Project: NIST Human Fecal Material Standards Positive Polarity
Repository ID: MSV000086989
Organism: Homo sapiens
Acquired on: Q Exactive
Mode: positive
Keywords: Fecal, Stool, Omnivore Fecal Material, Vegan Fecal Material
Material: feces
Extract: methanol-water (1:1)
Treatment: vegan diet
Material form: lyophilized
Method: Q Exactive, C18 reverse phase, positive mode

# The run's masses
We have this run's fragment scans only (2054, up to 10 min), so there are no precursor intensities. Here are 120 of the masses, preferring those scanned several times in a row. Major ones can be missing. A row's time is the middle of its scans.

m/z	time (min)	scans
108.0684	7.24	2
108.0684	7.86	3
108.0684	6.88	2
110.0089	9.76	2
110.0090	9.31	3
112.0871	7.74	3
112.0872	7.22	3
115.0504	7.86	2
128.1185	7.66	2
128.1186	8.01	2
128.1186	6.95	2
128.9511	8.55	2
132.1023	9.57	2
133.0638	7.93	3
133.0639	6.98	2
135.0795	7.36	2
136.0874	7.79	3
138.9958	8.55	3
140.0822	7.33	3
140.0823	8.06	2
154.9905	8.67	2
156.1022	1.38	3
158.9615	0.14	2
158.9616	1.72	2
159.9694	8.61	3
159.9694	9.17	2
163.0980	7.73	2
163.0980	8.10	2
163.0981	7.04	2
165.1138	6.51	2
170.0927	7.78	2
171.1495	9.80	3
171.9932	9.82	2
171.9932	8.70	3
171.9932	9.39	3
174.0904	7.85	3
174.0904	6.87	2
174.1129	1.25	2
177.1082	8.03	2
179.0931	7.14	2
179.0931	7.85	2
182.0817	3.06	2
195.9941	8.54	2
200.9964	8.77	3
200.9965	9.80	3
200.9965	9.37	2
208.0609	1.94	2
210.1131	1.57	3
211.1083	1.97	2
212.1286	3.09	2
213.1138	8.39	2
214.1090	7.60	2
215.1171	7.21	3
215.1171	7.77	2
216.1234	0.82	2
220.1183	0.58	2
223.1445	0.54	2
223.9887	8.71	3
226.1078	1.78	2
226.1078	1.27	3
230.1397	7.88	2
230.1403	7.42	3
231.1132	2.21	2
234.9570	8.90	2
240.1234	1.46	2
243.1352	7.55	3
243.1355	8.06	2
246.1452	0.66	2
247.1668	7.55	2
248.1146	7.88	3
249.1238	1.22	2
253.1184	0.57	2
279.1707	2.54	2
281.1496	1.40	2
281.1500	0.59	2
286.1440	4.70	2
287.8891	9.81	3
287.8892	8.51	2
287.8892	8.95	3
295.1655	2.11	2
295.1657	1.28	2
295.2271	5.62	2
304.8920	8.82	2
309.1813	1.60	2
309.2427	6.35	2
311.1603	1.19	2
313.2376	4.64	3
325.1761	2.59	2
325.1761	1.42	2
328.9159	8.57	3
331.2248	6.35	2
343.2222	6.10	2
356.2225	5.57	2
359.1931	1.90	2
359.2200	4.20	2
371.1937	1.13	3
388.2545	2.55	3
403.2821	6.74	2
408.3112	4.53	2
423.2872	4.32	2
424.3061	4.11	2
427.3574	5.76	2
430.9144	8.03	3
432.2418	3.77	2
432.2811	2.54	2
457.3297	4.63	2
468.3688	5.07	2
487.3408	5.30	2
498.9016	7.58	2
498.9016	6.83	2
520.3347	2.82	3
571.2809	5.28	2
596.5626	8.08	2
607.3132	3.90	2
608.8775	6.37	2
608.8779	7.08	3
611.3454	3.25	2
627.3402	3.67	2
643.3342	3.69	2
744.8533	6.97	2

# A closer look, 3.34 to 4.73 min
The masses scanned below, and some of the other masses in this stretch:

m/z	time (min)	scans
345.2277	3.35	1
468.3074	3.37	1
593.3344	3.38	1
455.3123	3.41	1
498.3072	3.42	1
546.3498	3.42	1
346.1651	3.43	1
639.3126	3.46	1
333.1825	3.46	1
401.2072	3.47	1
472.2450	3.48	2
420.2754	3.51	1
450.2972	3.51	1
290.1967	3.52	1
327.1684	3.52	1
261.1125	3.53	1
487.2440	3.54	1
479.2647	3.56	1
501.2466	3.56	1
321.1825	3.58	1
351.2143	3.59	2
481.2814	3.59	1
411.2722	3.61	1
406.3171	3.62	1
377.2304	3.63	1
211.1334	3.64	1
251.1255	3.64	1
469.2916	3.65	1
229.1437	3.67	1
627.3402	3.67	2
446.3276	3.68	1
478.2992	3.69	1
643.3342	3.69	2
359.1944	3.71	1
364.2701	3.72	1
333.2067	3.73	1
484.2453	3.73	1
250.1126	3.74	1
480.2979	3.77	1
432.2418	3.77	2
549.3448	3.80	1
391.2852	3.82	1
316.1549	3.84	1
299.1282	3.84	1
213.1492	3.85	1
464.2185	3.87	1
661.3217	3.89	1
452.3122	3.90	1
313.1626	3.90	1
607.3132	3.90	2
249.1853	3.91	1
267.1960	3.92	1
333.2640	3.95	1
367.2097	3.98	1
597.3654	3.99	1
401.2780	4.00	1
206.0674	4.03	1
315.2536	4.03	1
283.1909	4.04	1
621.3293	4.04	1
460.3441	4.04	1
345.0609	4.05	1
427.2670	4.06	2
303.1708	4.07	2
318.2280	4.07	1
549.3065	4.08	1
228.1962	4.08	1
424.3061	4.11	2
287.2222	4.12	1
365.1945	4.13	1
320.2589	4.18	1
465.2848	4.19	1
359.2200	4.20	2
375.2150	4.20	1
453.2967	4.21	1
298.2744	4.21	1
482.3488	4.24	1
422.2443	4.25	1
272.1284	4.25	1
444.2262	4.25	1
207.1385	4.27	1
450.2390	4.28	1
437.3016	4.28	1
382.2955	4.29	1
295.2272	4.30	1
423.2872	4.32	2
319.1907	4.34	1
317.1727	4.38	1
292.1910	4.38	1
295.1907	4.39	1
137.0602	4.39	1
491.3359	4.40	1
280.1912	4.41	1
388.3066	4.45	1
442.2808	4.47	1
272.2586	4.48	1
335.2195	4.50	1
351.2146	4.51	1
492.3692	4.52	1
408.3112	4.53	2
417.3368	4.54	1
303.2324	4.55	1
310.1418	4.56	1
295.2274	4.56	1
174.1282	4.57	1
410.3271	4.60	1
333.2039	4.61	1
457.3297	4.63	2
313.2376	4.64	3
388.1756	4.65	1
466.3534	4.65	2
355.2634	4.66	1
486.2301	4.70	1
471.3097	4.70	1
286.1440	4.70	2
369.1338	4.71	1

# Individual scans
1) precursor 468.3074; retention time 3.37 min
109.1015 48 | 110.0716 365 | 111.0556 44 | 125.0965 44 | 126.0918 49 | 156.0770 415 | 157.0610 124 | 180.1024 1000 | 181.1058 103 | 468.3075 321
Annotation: Ion formula probably C24H42N3O6+. Confidence 0.52.
Peak formulas, by exact mass: 109.1015 = C8H13+; 110.0716 = C5H8N3+; 111.0556 = C5H7N2O+; 125.0965 = C8H13O+; 126.0918 = C7H12NO+; 156.0770 = C6H10N3O2+; 157.0610 = C6H9N2O3+; 180.1024 = C10H14NO2+; 468.3075 = precursor

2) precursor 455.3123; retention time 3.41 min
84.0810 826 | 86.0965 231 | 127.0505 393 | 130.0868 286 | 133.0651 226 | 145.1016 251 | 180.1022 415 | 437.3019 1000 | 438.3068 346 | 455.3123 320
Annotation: Ion formula probably C24H43N2O6+. Confidence 0.63.
Peak formulas, by exact mass: 84.0810 = C5H10N+; 86.0965 = C5H12N+; 127.0505 = C5H7N2O2+; 130.0868 = C6H12NO2+; 133.0651 = C9H9O+; 145.1016 = C11H13+; 180.1022 = C10H14NO2+; 437.3019 = C24H41N2O5+; 455.3123 = precursor

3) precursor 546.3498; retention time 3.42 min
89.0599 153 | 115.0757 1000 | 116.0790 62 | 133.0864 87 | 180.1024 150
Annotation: C24H52NO12+; most likely C24H48O12 as [M+NH4]+. No structure assigned. Confidence 0.95.
Chance of each structure for C24H48O12 [M+NH4]+: CC(C)C(=O)OCCOCCOCCOCCOCCOCCOCCOCCOCCOCCO 34%; CCCC(=O)OCCOCCOCCOCCOCCOCCOCCOCCOCCOCCO (in silico) 9%; C=COCCOCCOCCOCCOCCOCCOCCOCCOCCOCCOCCO 5%; not listed 52%
Peak formulas, by exact mass: 89.0599 = C4H9O2+; 115.0757 = C6H11O2+; 133.0864 = C6H13O3+; 180.1024 = C10H14NO2+

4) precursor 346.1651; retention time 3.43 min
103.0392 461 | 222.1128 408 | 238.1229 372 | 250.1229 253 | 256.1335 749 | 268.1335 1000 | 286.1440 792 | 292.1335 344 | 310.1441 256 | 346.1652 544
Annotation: C19H24NO5+; most likely C19H23NO5 as [M+H]+. No structure assigned. Confidence 0.89.
Peak formulas, by exact mass: 103.0392 = C4H7O3+; 222.1128 = C12H16NO3+; 238.1229 = C16H16NO+; 250.1229 = C17H16NO+; 256.1335 = C16H18NO2+; 268.1335 = C17H18NO2+; 286.1440 = C17H20NO3+; 292.1335 = C19H18NO2+; 310.1441 = C19H20NO3+; 346.1652 = precursor

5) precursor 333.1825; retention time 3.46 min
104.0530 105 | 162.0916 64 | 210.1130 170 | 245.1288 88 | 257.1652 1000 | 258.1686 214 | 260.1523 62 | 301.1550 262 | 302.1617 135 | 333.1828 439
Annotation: C18H25N2O4+; most likely C18H24N2O4 as [M+H]+. No structure assigned. Confidence 0.95.
Peak formulas, by exact mass: 162.0916 = C10H12NO+; 210.1130 = C11H16NO3+; 245.1288 = C14H17N2O2+; 257.1652 = C16H21N2O+; 301.1550 = C17H21N2O3+; 333.1828 = precursor

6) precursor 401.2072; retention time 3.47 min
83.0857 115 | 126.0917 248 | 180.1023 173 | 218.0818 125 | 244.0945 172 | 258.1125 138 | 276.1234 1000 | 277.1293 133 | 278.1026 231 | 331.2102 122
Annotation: Composition C22H29N2O5+; not identified further. Confidence 0.93.
Peak formulas, by exact mass: 83.0857 = C6H11+; 126.0917 = C7H12NO+; 180.1023 = C10H14NO2+; 218.0818 = C12H12NO3+; 258.1125 = C15H16NO3+; 276.1234 = C15H18NO4+; 278.1026 = C14H16NO5+

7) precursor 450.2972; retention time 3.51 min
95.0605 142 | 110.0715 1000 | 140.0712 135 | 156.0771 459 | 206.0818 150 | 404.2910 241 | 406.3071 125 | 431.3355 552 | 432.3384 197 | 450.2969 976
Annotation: Ion formula probably C24H40N3O5+. Another ion of the same compound would help confirm this. Confidence 0.63.
Peak formulas, by exact mass: 95.0605 = C5H7N2+; 110.0715 = C5H8N3+; 140.0712 = C7H10NO2+; 156.0771 = C6H10N3O2+; 206.0818 = C11H12NO3+; 404.2910 = C23H38N3O3+; 406.3071 = C23H40N3O3+; 450.2969 = precursor

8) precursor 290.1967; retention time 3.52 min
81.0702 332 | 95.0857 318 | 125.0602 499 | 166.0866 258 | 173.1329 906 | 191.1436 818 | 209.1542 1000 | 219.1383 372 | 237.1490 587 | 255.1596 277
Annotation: Composition C14H28NO5+; not identified further. Confidence 1.00.
Peak formulas, by exact mass: 81.0702 = C6H9+; 95.0857 = C7H11+; 125.0602 = C7H9O2+; 173.1329 = C13H17+; 191.1436 = C13H19O+; 209.1542 = C13H21O2+; 219.1383 = C14H19O2+; 237.1490 = C14H21O3+; 255.1596 = C14H23O4+

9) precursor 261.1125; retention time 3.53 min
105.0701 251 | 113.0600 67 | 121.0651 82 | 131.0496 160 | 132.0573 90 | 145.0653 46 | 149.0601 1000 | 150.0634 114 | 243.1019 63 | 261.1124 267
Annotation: Composition C15H17O4+; not identified further. Confidence 1.00.
Peak formulas, by exact mass: 105.0701 = C8H9+; 113.0600 = C6H9O2+; 121.0651 = C8H9O+; 131.0496 = C9H7O+; 145.0653 = C10H9O+; 149.0601 = C9H9O2+; 243.1019 = C15H15O3+; 261.1124 = precursor

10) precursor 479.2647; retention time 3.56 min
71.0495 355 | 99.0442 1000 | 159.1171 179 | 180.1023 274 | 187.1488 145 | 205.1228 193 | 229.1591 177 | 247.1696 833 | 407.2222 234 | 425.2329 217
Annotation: Composition C26H39O8+; not identified further. Confidence 0.99.
Peak formulas, by exact mass: 71.0495 = C4H7O+; 99.0442 = C5H7O2+; 159.1171 = C12H15+; 187.1488 = C14H19+; 205.1228 = C13H17O2+; 229.1591 = C16H21O+; 247.1696 = C16H23O2+; 407.2222 = C26H31O4+; 425.2329 = C26H33O5+

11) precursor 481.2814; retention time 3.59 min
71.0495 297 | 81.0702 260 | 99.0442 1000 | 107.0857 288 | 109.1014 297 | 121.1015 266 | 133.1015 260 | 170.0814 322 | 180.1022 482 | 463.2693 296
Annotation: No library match. Tentative formulas, best first: C27H37N4O4+, score 0.35. Low-mass fragments fit 170.0814 C8H12NO3+, 133.1015 C10H13+, 121.1015 C9H13+, 109.1014 C8H13+, 107.0857 C8H11+, 99.0442 C5H7O2+, 81.0702 C6H9+, 71.0495 C4H7O+.

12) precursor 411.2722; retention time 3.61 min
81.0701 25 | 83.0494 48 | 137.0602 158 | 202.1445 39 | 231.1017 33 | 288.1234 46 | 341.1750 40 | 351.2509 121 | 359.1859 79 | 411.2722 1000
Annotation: C21H40NaO6+; most likely C21H40O6 as [M+Na]+. No structure assigned. Confidence 0.96.
Peak formulas, by exact mass: 81.0701 = C6H9+; 83.0494 = C5H7O+; 137.0602 = C8H9O2+; 351.2509 = C19H36NaO4+; 411.2722 = precursor

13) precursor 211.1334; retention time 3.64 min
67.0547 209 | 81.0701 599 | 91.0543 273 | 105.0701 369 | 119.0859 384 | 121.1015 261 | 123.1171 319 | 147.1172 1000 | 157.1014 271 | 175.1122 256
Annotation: Composition C12H19O3+; not identified further. Confidence 1.00.
Peak formulas, by exact mass: 67.0547 = C5H7+; 81.0701 = C6H9+; 91.0543 = C7H7+; 105.0701 = C8H9+; 119.0859 = C9H11+; 121.1015 = C9H13+; 123.1171 = C9H15+; 147.1172 = C11H15+; 157.1014 = C12H13+; 175.1122 = C12H15O+

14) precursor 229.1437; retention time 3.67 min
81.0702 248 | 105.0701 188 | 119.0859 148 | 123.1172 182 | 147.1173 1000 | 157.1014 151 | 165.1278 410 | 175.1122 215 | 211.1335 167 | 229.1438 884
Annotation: Likely the lipid FA 12:2;O2 (C12H20O4, [M+H]+). Confidence 0.75.
Peak formulas, by exact mass: 81.0702 = C6H9+; 105.0701 = C8H9+; 119.0859 = C9H11+; 123.1172 = C9H15+; 147.1173 = C11H15+; 157.1014 = C12H13+; 165.1278 = C11H17O+; 175.1122 = C12H15O+; 211.1335 = C12H19O3+; 229.1438 = precursor

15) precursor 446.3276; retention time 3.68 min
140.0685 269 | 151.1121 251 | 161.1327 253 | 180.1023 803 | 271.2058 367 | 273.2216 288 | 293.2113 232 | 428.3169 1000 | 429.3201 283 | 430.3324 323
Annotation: Ion formula probably C27H44NO4+. Confidence 0.81.
Peak formulas, by exact mass: 151.1121 = C10H15O+; 161.1327 = C12H17+; 180.1023 = C10H14NO2+; 271.2058 = C19H27O+; 273.2216 = C19H29O+; 293.2113 = C18H29O3+; 428.3169 = C27H42NO3+

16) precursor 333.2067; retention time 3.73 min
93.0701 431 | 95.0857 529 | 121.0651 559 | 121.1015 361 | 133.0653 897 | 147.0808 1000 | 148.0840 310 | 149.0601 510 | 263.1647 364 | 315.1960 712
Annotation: Composition C20H29O4+; not identified further. Confidence 1.00.
Peak formulas, by exact mass: 93.0701 = C7H9+; 95.0857 = C7H11+; 121.0651 = C8H9O+; 121.1015 = C9H13+; 133.0653 = C9H9O+; 147.0808 = C10H11O+; 149.0601 = C9H9O2+; 263.1647 = C16H23O3+; 315.1960 = C20H27O3+

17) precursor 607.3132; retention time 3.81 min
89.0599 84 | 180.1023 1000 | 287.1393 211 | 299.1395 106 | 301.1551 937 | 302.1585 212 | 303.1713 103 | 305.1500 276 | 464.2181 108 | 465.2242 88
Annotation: C33H43N4O7+; most likely C33H42N4O7 as [M+H]+. No structure assigned. Confidence 0.94.
Peak formulas, by exact mass: 180.1023 = C10H14NO2+; 287.1393 = C16H19N2O3+; 299.1395 = C17H19N2O3+; 301.1551 = C17H21N2O3+; 303.1713 = C17H23N2O3+; 305.1500 = C16H21N2O4+; 464.2181 = C26H30N3O5+

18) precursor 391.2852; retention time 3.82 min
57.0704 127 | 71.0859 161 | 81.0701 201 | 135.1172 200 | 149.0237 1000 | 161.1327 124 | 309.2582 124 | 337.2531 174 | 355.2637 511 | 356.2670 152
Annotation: Composition C24H39O4+; not identified further. Confidence 0.99. Class: Steroids and steroid derivatives.
Peak formulas, by exact mass: 57.0704 = C4H9+; 71.0859 = C5H11+; 81.0701 = C6H9+; 135.1172 = C10H15+; 149.0237 = C8H5O3+; 161.1327 = C12H17+; 309.2582 = C23H33+; 337.2531 = C24H33O+; 355.2637 = C24H35O2+

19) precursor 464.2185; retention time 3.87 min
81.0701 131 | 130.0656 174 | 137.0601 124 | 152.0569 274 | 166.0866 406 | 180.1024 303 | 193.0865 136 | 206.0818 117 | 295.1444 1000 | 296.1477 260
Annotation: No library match. No formula scored well. Low-mass fragments fit 137.0601 C8H9O2+, 130.0656 C9H8N+, 81.0701 C6H9+. Commonly read as 130.0656 (indole methylene), though other structures fit.

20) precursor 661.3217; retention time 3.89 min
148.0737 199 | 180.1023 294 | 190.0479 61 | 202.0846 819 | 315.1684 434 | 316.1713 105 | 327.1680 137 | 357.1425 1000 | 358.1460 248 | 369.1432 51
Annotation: C34H46N4NaO8+; most likely C34H46N4O8 as [M+Na]+. No structure assigned. Confidence 0.77.
Peak formulas, by exact mass: 148.0737 = C7H11NNaO+; 180.1023 = C10H14NO2+; 190.0479 = C8H9NNaO3+; 202.0846 = C10H13NNaO2+; 315.1684 = C16H24N2NaO3+; 369.1432 = C18H22N2NaO5+

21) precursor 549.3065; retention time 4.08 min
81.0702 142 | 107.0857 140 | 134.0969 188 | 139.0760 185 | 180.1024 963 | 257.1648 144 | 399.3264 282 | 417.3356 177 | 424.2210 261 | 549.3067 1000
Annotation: Ion formula probably C30H45O9+.

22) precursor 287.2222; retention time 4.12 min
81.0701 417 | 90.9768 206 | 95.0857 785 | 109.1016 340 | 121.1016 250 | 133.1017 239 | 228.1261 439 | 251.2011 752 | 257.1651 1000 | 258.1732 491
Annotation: C16H31O4+; most likely C16H30O4 as [M+H]+. No structure assigned. Confidence 0.85.
Peak formulas, by exact mass: 81.0701 = C6H9+; 95.0857 = C7H11+; 109.1016 = C8H13+; 121.1016 = C9H13+; 133.1017 = C10H13+; 251.2011 = C16H27O2+

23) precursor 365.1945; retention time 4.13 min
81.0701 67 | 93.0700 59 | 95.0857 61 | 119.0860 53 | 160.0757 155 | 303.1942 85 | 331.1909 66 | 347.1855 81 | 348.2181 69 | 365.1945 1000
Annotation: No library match. No formula scored well. Low-mass fragments fit 160.0757 C10H10NO+, 119.0860 C9H11+, 95.0857 C7H11+, 93.0700 C7H9+, 81.0701 C6H9+.

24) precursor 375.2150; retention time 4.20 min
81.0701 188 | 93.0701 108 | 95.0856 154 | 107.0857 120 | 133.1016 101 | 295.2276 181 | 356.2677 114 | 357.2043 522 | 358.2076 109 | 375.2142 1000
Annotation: C20H32NaO5+; most likely C20H32O5 as [M+Na]+. No structure assigned. Confidence 1.00.
Chance of each structure for C20H32O5 [M+Na]+: Thromboxane A2, CCCCCC(O)C=CC1OC2CC(O2)C1CC=CCCCC(=O)O 17%; 15-keto Prostaglandin E1, CCCCCC(=O)C=CC1C(O)CC(=O)C1CCCCCCC(=O)O 3%; not listed 80%
Peak formulas, by exact mass: 81.0701 = C6H9+; 93.0701 = C7H9+; 95.0856 = C7H11+; 107.0857 = C8H11+; 133.1016 = C10H13+; 295.2276 = C18H31O3+; 357.2043 = C20H30NaO4+; 375.2142 = precursor

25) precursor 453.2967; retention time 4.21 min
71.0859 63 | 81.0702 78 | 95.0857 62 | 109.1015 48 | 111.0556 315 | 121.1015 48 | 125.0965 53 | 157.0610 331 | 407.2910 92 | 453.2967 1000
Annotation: Composition C24H41N2O6+; not identified further. Confidence 0.92.
Peak formulas, by exact mass: 71.0859 = C5H11+; 81.0702 = C6H9+; 95.0857 = C7H11+; 109.1015 = C8H13+; 111.0556 = C5H7N2O+; 121.1015 = C9H13+; 125.0965 = C8H13O+; 157.0610 = C6H9N2O3+; 407.2910 = C23H39N2O4+; 453.2967 = precursor

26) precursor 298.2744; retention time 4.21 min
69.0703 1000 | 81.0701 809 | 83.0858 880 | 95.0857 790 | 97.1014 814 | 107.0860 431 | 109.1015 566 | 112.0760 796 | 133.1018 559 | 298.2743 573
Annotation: Composition C18H36NO2+; not identified further. Confidence 1.00.
Peak formulas, by exact mass: 69.0703 = C5H9+; 81.0701 = C6H9+; 83.0858 = C6H11+; 95.0857 = C7H11+; 97.1014 = C7H13+; 107.0860 = C8H11+; 109.1015 = C8H13+; 112.0760 = C6H10NO+; 133.1018 = C10H13+; 298.2743 = precursor

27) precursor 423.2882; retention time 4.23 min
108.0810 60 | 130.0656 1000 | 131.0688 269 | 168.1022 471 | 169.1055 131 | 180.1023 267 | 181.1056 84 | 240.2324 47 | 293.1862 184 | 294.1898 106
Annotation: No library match. No formula scored well. Low-mass fragments fit 130.0656 C9H8N+, 108.0810 C7H10N+. Commonly read as 130.0656 (indole methylene), though other structures fit.

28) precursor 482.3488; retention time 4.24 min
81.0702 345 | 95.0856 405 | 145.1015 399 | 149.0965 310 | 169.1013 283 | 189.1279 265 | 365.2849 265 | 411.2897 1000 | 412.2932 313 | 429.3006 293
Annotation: C27H48NO6+; most likely C27H44O6 as [M+NH4]+. No structure assigned. Confidence 0.96.
Peak formulas, by exact mass: 81.0702 = C6H9+; 95.0856 = C7H11+; 145.1015 = C11H13+; 149.0965 = C10H13O+; 169.1013 = C13H13+; 189.1279 = C13H17O+; 365.2849 = C26H37O+; 411.2897 = C27H39O3+; 429.3006 = C27H41O4+

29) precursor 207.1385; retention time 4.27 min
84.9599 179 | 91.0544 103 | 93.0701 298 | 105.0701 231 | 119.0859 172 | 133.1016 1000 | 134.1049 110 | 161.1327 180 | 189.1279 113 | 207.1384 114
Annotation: Composition C13H19O2+; not identified further. Confidence 1.00.
Peak formulas, by exact mass: 91.0544 = C7H7+; 93.0701 = C7H9+; 105.0701 = C8H9+; 119.0859 = C9H11+; 133.1016 = C10H13+; 161.1327 = C12H17+; 189.1279 = C13H17O+; 207.1384 = precursor

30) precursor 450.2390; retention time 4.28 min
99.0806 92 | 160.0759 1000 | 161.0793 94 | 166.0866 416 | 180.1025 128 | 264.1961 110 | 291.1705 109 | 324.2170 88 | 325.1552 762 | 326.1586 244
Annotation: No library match. Tentative formulas, best first: C26H32N3O4+, score 0.64. If right, neutral C26H31N3O4, [M+H]+. Assuming C26H32N3O4+: fragment formulas: 325.1552 C19H21N2O3+, 291.1705 C16H23N2O3+, 264.1961 C16H26NO2+, 180.1025 C10H14NO2+, 166.0866 C9H12NO2+, 160.0759 C10H10NO+, 99.0806 C6H11O+.

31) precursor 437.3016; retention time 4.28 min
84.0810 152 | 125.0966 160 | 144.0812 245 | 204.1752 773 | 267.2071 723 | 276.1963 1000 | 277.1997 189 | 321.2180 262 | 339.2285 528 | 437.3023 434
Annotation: Ion formula probably C24H41N2O5+. Confidence 0.64.
Peak formulas, by exact mass: 84.0810 = C5H10N+; 125.0966 = C8H13O+; 144.0812 = C10H10N+; 204.1752 = C14H22N+; 267.2071 = C15H27N2O2+; 276.1963 = C17H26NO2+; 321.2180 = C18H29N2O3+; 339.2285 = C18H31N2O4+; 437.3023 = precursor

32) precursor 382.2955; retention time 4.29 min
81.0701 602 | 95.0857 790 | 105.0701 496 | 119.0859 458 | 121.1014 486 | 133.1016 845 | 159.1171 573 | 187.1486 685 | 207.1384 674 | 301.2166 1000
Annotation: Ion formula probably C22H40NO4+. Confidence 0.80.
Peak formulas, by exact mass: 81.0701 = C6H9+; 95.0857 = C7H11+; 105.0701 = C8H9+; 119.0859 = C9H11+; 121.1014 = C9H13+; 133.1016 = C10H13+; 159.1171 = C12H15+; 187.1486 = C14H19+; 207.1384 = C13H19O2+; 301.2166 = C20H29O2+

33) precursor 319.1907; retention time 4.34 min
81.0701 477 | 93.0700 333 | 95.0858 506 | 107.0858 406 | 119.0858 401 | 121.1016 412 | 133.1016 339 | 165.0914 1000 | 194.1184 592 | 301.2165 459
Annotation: Composition C19H27O4+; not identified further. This scan alone may not settle the call. Confidence 0.97.
Peak formulas, by exact mass: 81.0701 = C6H9+; 93.0700 = C7H9+; 95.0858 = C7H11+; 107.0858 = C8H11+; 119.0858 = C9H11+; 121.1016 = C9H13+; 133.1016 = C10H13+; 165.0914 = C10H13O2+

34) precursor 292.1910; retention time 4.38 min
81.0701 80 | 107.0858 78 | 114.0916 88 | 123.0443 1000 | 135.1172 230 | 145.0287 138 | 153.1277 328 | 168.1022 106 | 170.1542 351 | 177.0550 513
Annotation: Composition C17H26NO3+; not identified further. Confidence 1.00.
Peak formulas, by exact mass: 81.0701 = C6H9+; 107.0858 = C8H11+; 114.0916 = C6H12NO+; 123.0443 = C7H7O2+; 135.1172 = C10H15+; 145.0287 = C9H5O2+; 153.1277 = C10H17O+; 168.1022 = C9H14NO2+; 170.1542 = C10H20NO+; 177.0550 = C10H9O3+

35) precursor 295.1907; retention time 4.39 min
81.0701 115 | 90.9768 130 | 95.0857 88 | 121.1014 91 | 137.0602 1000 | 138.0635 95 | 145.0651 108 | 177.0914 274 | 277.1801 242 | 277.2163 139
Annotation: Composition C17H27O4+; not identified further. Confidence 1.00.
Peak formulas, by exact mass: 81.0701 = C6H9+; 95.0857 = C7H11+; 121.1014 = C9H13+; 137.0602 = C8H9O2+; 145.0651 = C10H9O+; 177.0914 = C11H13O2+; 277.1801 = C17H25O3+

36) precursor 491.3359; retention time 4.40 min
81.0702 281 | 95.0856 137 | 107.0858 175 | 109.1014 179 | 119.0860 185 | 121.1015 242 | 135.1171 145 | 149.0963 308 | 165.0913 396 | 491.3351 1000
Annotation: Ion formula probably C29H47O6+. Another ion of the same compound would help confirm this. Confidence 0.70.
Peak formulas, by exact mass: 81.0702 = C6H9+; 95.0856 = C7H11+; 107.0858 = C8H11+; 109.1014 = C8H13+; 119.0860 = C9H11+; 121.1015 = C9H13+; 135.1171 = C10H15+; 149.0963 = C10H13O+; 165.0913 = C10H13O2+; 491.3351 = precursor

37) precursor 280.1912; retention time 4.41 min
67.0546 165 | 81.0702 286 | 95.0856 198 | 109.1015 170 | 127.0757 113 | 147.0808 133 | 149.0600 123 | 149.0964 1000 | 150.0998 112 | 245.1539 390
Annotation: Composition C16H26NO3+; not identified further. Confidence 1.00.
Peak formulas, by exact mass: 67.0546 = C5H7+; 81.0702 = C6H9+; 95.0856 = C7H11+; 109.1015 = C8H13+; 127.0757 = C7H11O2+; 147.0808 = C10H11O+; 149.0600 = C9H9O2+; 149.0964 = C10H13O+; 245.1539 = C16H21O2+

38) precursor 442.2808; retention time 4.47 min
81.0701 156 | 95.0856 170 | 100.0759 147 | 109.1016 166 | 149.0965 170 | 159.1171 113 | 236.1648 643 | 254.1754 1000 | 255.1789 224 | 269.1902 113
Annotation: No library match. Tentative formulas, best first: C23H40NO7+, score 0.69. Assuming C23H40NO7+: assigned ions: 254.1754 C14H24NO3+, 236.1648 C14H22NO2+, 159.1171 C12H15+, 149.0965 C10H13O+, 109.1016 C8H13+, 95.0856 C7H11+, 81.0701 C6H9+.

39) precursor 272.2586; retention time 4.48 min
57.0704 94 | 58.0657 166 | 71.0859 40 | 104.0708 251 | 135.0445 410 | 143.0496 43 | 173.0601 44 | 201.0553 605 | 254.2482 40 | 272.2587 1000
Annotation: C16H34NO2+; most likely C16H33NO2 as [M+H]+. No structure assigned.

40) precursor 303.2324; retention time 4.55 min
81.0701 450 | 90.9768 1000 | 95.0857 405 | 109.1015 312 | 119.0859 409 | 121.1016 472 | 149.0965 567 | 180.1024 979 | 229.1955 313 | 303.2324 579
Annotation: Composition C20H31O2+; not identified further. Confidence 1.00.
Peak formulas, by exact mass: 81.0701 = C6H9+; 95.0857 = C7H11+; 109.1015 = C8H13+; 119.0859 = C9H11+; 121.1016 = C9H13+; 149.0965 = C10H13O+; 229.1955 = C17H25+; 303.2324 = precursor

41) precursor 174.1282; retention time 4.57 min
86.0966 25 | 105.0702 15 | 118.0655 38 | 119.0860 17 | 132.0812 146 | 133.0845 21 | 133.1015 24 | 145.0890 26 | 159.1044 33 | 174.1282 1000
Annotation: Likely 2,2,4-Trimethyl-1,2-dihydroquinoline, CC1=CC(C)(C)Nc2ccccc21 (C12H15N, [M+H]+). Confidence 0.78.
Chance of each structure for C12H15N [M+H]+: 2,2,4-Trimethyl-1,2-dihydroquinoline, CC1=CC(C)(C)Nc2ccccc21 78%; not listed 22%
Peak formulas, by exact mass: 86.0966 = C5H12N+; 105.0702 = C8H9+; 118.0655 = C8H8N+; 119.0860 = C9H11+; 132.0812 = C9H10N+; 133.1015 = C10H13+; 145.0890 = C10H11N+•; 159.1044 = C11H13N+•; 174.1282 = precursor

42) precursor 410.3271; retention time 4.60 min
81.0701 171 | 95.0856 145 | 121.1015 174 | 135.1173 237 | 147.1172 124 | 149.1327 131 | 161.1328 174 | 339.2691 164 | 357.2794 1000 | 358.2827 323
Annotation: Likely Deoxycholic acid, CC(CCC(=O)O)C1CCC2C3CCC4CC(O)CCC4(C)C3CC(O)C12C or a close isomer (C24H40O4, [M+NH4]+). Confidence 0.83.
Chance of each structure for C24H40O4 [M+NH4]+: Deoxycholic acid, CC(CCC(=O)O)C1CCC2C3CCC4CC(O)CCC4(C)C3CC(O)C12C 40%; Hyodeoxycholic acid, CC(CCC(=O)O)C1CCC2C3CC(O)C4CC(O)CCC4(C)C3CCC12C 8%; ChenoDeoxyCholic acid, CC(CCC(=O)O)C1CCC2C3C(O)CC4CC(O)CCC4(C)C3CCC12C 8%; CC(CCC(=O)O)C1CCC2C3CCC4CC(O)CCC4(C)C3C(O)CC12C 4%; 11beta,12beta-Dihydroxy-5beta-cholan-24-oic Acid, CC(CCC(=O)O)C1CCC2C3CCC4CCCCC4(C)C3C(O)C(O)C12C 4%; not listed 36%
Peak formulas, by exact mass: 81.0701 = C6H9+; 95.0856 = C7H11+; 121.1015 = C9H13+; 135.1173 = C10H15+; 147.1172 = C11H15+; 149.1327 = C11H17+; 161.1328 = C12H17+; 339.2691 = C24H35O+; 357.2794 = C24H37O2+

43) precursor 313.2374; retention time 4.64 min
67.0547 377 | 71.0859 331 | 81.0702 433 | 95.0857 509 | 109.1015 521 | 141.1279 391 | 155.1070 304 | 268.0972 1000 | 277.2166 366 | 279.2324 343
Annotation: C18H33O4+; most likely C18H32O4 as [M+H]+. No structure assigned. Confidence 0.72.
Peak formulas, by exact mass: 67.0547 = C5H7+; 71.0859 = C5H11+; 81.0702 = C6H9+; 95.0857 = C7H11+; 109.1015 = C8H13+; 141.1279 = C9H17O+; 155.1070 = C9H15O2+; 277.2166 = C18H29O2+

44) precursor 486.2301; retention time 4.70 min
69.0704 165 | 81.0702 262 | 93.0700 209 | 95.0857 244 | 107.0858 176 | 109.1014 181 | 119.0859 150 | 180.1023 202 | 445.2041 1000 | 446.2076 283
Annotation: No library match. Tentative formulas, best first: C18H36N3O12+, score 0.59. Assuming C18H36N3O12+: fragment formulas: 445.2041 C16H33N2O12+, 180.1023 C10H14NO2+, 119.0859 C9H11+, 109.1014 C8H13+, 107.0858 C8H11+, 95.0857 C7H11+, 93.0700 C7H9+, 81.0702 C6H9+, 69.0704 C5H9+.

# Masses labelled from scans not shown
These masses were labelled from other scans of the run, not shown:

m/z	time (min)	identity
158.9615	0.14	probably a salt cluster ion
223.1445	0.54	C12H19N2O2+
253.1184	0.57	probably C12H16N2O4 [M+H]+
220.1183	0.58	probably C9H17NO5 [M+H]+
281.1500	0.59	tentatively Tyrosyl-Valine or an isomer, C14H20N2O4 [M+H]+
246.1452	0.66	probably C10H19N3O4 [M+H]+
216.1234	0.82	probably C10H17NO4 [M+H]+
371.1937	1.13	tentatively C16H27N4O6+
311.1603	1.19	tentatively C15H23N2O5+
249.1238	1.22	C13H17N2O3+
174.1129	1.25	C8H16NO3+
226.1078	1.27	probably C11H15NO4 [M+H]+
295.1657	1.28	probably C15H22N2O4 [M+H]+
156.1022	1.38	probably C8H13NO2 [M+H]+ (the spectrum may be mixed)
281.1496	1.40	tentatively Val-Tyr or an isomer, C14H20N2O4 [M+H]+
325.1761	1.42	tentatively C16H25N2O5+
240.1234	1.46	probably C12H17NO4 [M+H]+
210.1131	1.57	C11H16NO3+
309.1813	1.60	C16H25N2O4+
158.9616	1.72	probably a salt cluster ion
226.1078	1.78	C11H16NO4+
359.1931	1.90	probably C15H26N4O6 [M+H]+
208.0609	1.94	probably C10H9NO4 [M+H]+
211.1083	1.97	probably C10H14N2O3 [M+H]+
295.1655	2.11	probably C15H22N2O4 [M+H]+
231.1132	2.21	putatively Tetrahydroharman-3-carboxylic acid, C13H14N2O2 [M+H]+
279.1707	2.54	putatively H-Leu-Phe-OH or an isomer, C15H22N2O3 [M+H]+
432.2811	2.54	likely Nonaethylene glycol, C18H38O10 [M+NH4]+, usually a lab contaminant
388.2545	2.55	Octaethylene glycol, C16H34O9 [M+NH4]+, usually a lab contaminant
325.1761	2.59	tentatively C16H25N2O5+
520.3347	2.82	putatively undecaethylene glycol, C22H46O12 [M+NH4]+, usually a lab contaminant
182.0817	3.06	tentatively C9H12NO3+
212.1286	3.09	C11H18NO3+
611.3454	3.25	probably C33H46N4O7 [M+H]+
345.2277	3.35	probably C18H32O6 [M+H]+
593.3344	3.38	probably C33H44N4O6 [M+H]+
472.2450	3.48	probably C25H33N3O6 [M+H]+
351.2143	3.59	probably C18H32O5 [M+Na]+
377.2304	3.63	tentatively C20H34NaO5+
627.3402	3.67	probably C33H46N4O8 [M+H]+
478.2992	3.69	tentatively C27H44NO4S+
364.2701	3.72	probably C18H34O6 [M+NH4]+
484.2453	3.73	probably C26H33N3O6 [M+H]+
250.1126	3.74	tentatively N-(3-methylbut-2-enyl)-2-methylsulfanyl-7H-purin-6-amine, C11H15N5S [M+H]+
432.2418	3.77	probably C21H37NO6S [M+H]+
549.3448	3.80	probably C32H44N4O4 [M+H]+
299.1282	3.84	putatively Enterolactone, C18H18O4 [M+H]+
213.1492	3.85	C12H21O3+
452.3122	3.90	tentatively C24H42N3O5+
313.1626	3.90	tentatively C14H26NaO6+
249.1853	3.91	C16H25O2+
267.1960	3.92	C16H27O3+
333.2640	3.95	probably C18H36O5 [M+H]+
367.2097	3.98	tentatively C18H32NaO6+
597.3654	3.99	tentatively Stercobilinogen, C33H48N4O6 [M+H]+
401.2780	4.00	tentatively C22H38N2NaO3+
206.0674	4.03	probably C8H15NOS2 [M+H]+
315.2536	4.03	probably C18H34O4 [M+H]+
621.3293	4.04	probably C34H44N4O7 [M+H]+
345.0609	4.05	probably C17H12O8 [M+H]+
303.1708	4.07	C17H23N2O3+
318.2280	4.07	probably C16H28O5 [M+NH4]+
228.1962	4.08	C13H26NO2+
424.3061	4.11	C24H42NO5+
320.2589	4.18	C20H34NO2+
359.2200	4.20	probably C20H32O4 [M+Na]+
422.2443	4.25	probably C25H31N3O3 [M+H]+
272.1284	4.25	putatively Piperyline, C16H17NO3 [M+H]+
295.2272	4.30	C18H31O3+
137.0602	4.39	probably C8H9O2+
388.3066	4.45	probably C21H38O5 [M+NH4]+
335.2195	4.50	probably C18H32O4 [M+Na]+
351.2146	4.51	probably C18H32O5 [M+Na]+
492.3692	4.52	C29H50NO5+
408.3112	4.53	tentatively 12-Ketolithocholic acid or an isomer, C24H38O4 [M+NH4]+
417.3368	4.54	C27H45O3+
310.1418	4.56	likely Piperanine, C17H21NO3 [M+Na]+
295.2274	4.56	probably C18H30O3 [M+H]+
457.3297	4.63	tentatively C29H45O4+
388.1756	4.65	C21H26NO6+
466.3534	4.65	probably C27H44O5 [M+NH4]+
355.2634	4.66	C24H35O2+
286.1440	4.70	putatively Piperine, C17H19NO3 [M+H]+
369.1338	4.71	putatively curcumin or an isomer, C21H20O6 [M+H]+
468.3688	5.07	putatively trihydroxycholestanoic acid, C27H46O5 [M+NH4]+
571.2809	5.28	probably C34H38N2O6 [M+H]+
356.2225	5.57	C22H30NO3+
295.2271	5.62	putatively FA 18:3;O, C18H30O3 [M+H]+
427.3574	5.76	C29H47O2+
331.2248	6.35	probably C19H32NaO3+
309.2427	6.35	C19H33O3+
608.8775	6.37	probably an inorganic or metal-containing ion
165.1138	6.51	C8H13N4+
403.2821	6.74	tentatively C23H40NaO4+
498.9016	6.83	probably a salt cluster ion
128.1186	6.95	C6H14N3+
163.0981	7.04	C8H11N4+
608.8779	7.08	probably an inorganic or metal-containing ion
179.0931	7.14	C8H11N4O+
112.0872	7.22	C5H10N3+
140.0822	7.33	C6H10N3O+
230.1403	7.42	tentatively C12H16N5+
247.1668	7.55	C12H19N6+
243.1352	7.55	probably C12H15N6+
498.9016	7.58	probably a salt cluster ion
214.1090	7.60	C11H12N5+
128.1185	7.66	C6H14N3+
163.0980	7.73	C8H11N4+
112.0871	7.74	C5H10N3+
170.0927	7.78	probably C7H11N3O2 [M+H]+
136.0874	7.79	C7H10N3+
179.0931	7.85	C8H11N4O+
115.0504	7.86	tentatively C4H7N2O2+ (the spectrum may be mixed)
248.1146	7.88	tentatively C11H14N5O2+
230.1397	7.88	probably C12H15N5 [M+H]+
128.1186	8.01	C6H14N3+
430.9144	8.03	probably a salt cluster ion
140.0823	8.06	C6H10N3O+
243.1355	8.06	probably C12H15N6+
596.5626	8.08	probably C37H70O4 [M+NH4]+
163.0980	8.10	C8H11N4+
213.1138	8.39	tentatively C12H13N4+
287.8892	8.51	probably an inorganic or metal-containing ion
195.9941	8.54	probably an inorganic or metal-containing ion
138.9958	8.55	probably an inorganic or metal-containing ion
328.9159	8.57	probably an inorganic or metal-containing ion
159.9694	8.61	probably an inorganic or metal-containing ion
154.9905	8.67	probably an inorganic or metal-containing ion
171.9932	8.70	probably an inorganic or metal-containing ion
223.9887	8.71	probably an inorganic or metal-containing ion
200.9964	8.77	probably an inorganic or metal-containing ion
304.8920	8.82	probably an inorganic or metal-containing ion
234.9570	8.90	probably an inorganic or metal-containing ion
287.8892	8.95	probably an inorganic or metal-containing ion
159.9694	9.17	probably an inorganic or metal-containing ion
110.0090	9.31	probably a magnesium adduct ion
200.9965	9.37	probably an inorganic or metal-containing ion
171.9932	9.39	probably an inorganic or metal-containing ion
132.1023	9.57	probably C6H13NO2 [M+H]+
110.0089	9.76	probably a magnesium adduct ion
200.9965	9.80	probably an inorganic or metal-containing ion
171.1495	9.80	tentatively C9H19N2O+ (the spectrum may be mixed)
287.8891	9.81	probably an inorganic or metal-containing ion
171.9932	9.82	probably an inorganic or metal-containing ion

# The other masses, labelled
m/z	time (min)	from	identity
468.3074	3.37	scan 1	tentatively C24H42N3O6+
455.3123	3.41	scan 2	tentatively C24H43N2O6+
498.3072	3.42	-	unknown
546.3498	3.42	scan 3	probably C24H48O12 [M+NH4]+
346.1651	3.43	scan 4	probably C19H23NO5 [M+H]+
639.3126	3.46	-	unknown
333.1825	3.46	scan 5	probably C18H24N2O4 [M+H]+
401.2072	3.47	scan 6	C22H29N2O5+
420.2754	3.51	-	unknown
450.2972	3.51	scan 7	tentatively C24H40N3O5+
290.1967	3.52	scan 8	C14H28NO5+
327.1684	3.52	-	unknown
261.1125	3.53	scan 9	C15H17O4+
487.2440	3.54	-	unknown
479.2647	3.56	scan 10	C26H39O8+
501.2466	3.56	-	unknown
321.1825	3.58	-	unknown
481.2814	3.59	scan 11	unknown
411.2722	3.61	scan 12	probably C21H40O6 [M+Na]+
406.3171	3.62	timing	probably [M+NH4]+ of the molecule that gives 411.2722 (C21H40O6)
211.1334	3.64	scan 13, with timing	probably [M+H-H2O]+ of the molecule that gives 229.1437 (likely FA 12:2;O2)
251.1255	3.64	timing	probably [M+Na]+ of the molecule that gives 229.1437 (likely FA 12:2;O2)
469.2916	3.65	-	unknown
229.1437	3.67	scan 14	likely FA 12:2;O2, C12H20O4 [M+H]+
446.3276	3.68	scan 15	tentatively C27H44NO4+
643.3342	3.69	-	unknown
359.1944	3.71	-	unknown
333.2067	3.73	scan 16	C20H29O4+
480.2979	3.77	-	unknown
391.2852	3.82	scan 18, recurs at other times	C24H39O4+ (perhaps background, or a peak's tail)
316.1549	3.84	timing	probably [M+NH4]+ of the molecule that gives 299.1282 (putatively Enterolactone)
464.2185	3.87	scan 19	unknown
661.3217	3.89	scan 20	probably C34H46N4O8 [M+Na]+
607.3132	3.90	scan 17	probably C33H42N4O7 [M+H]+
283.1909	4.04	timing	probably [M+H-H2O]+ of the molecule that gives 318.2280 (C16H28O5)
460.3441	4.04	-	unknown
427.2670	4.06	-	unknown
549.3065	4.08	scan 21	tentatively C30H45O9+
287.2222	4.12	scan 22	probably C16H30O4 [M+H]+
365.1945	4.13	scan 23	unknown
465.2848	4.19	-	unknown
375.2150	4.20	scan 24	probably C20H32O5 [M+Na]+
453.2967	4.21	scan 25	C24H41N2O6+
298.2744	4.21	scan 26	C18H36NO2+
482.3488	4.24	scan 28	probably C27H44O6 [M+NH4]+
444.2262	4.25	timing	probably [M+Na]+ of the molecule that gives 422.2443 (C25H31N3O3)
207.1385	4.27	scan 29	C13H19O2+
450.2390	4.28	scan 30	unknown
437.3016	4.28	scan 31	tentatively C24H41N2O5+
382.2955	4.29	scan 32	tentatively C22H40NO4+
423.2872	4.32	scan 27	unknown
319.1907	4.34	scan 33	probably C19H27O4+
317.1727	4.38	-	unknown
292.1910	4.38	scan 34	C17H26NO3+
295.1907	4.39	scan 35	C17H27O4+
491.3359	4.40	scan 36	tentatively C29H47O6+
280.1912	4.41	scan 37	C16H26NO3+
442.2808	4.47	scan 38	unknown
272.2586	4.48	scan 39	probably C16H33NO2 [M+H]+
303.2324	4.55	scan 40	C20H31O2+
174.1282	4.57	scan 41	likely 2,2,4-Trimethyl-1,2-dihydroquinoline, C12H15N [M+H]+, usually a lab contaminant
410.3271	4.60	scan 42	likely Deoxycholic acid or an isomer, C24H40O4 [M+NH4]+
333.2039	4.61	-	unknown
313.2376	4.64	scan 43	probably C18H32O4 [M+H]+
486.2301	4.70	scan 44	unknown
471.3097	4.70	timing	probably [M+Na]+ of the molecule that gives 466.3534 (C27H44O5)
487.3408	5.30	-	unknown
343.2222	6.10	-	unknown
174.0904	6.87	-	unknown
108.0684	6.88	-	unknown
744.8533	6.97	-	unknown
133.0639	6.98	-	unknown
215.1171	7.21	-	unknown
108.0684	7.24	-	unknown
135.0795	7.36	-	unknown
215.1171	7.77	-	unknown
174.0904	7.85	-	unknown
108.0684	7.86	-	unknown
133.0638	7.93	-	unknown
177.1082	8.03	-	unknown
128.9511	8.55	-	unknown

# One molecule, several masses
- At 3.61 min, 2 masses probably come from one molecule, C21H40O6: 411.2722 [M+Na]+ and 406.3171 [M+NH4]+.
- At 3.67 min, 3 masses probably come from one molecule, likely FA 12:2;O2 (C12H20O4): 229.1437 [M+H]+, 251.1255 [M+Na]+ and 211.1334 [M+H-H2O]+.
- At 3.84 min, 2 masses probably come from one molecule, putatively Enterolactone (C18H18O4): 299.1282 [M+H]+ and 316.1549 [M+NH4]+.
- At 4.07 min, 2 masses probably come from one molecule, C16H28O5: 318.2280 [M+NH4]+ and 283.1909 [M+H-H2O]+.
- At 4.25 min, 2 masses probably come from one molecule, C25H31N3O3: 422.2443 [M+H]+ and 444.2262 [M+Na]+.
- At 4.65 min, 2 masses probably come from one molecule, C27H44O5: 466.3534 [M+NH4]+ and 471.3097 [M+Na]+.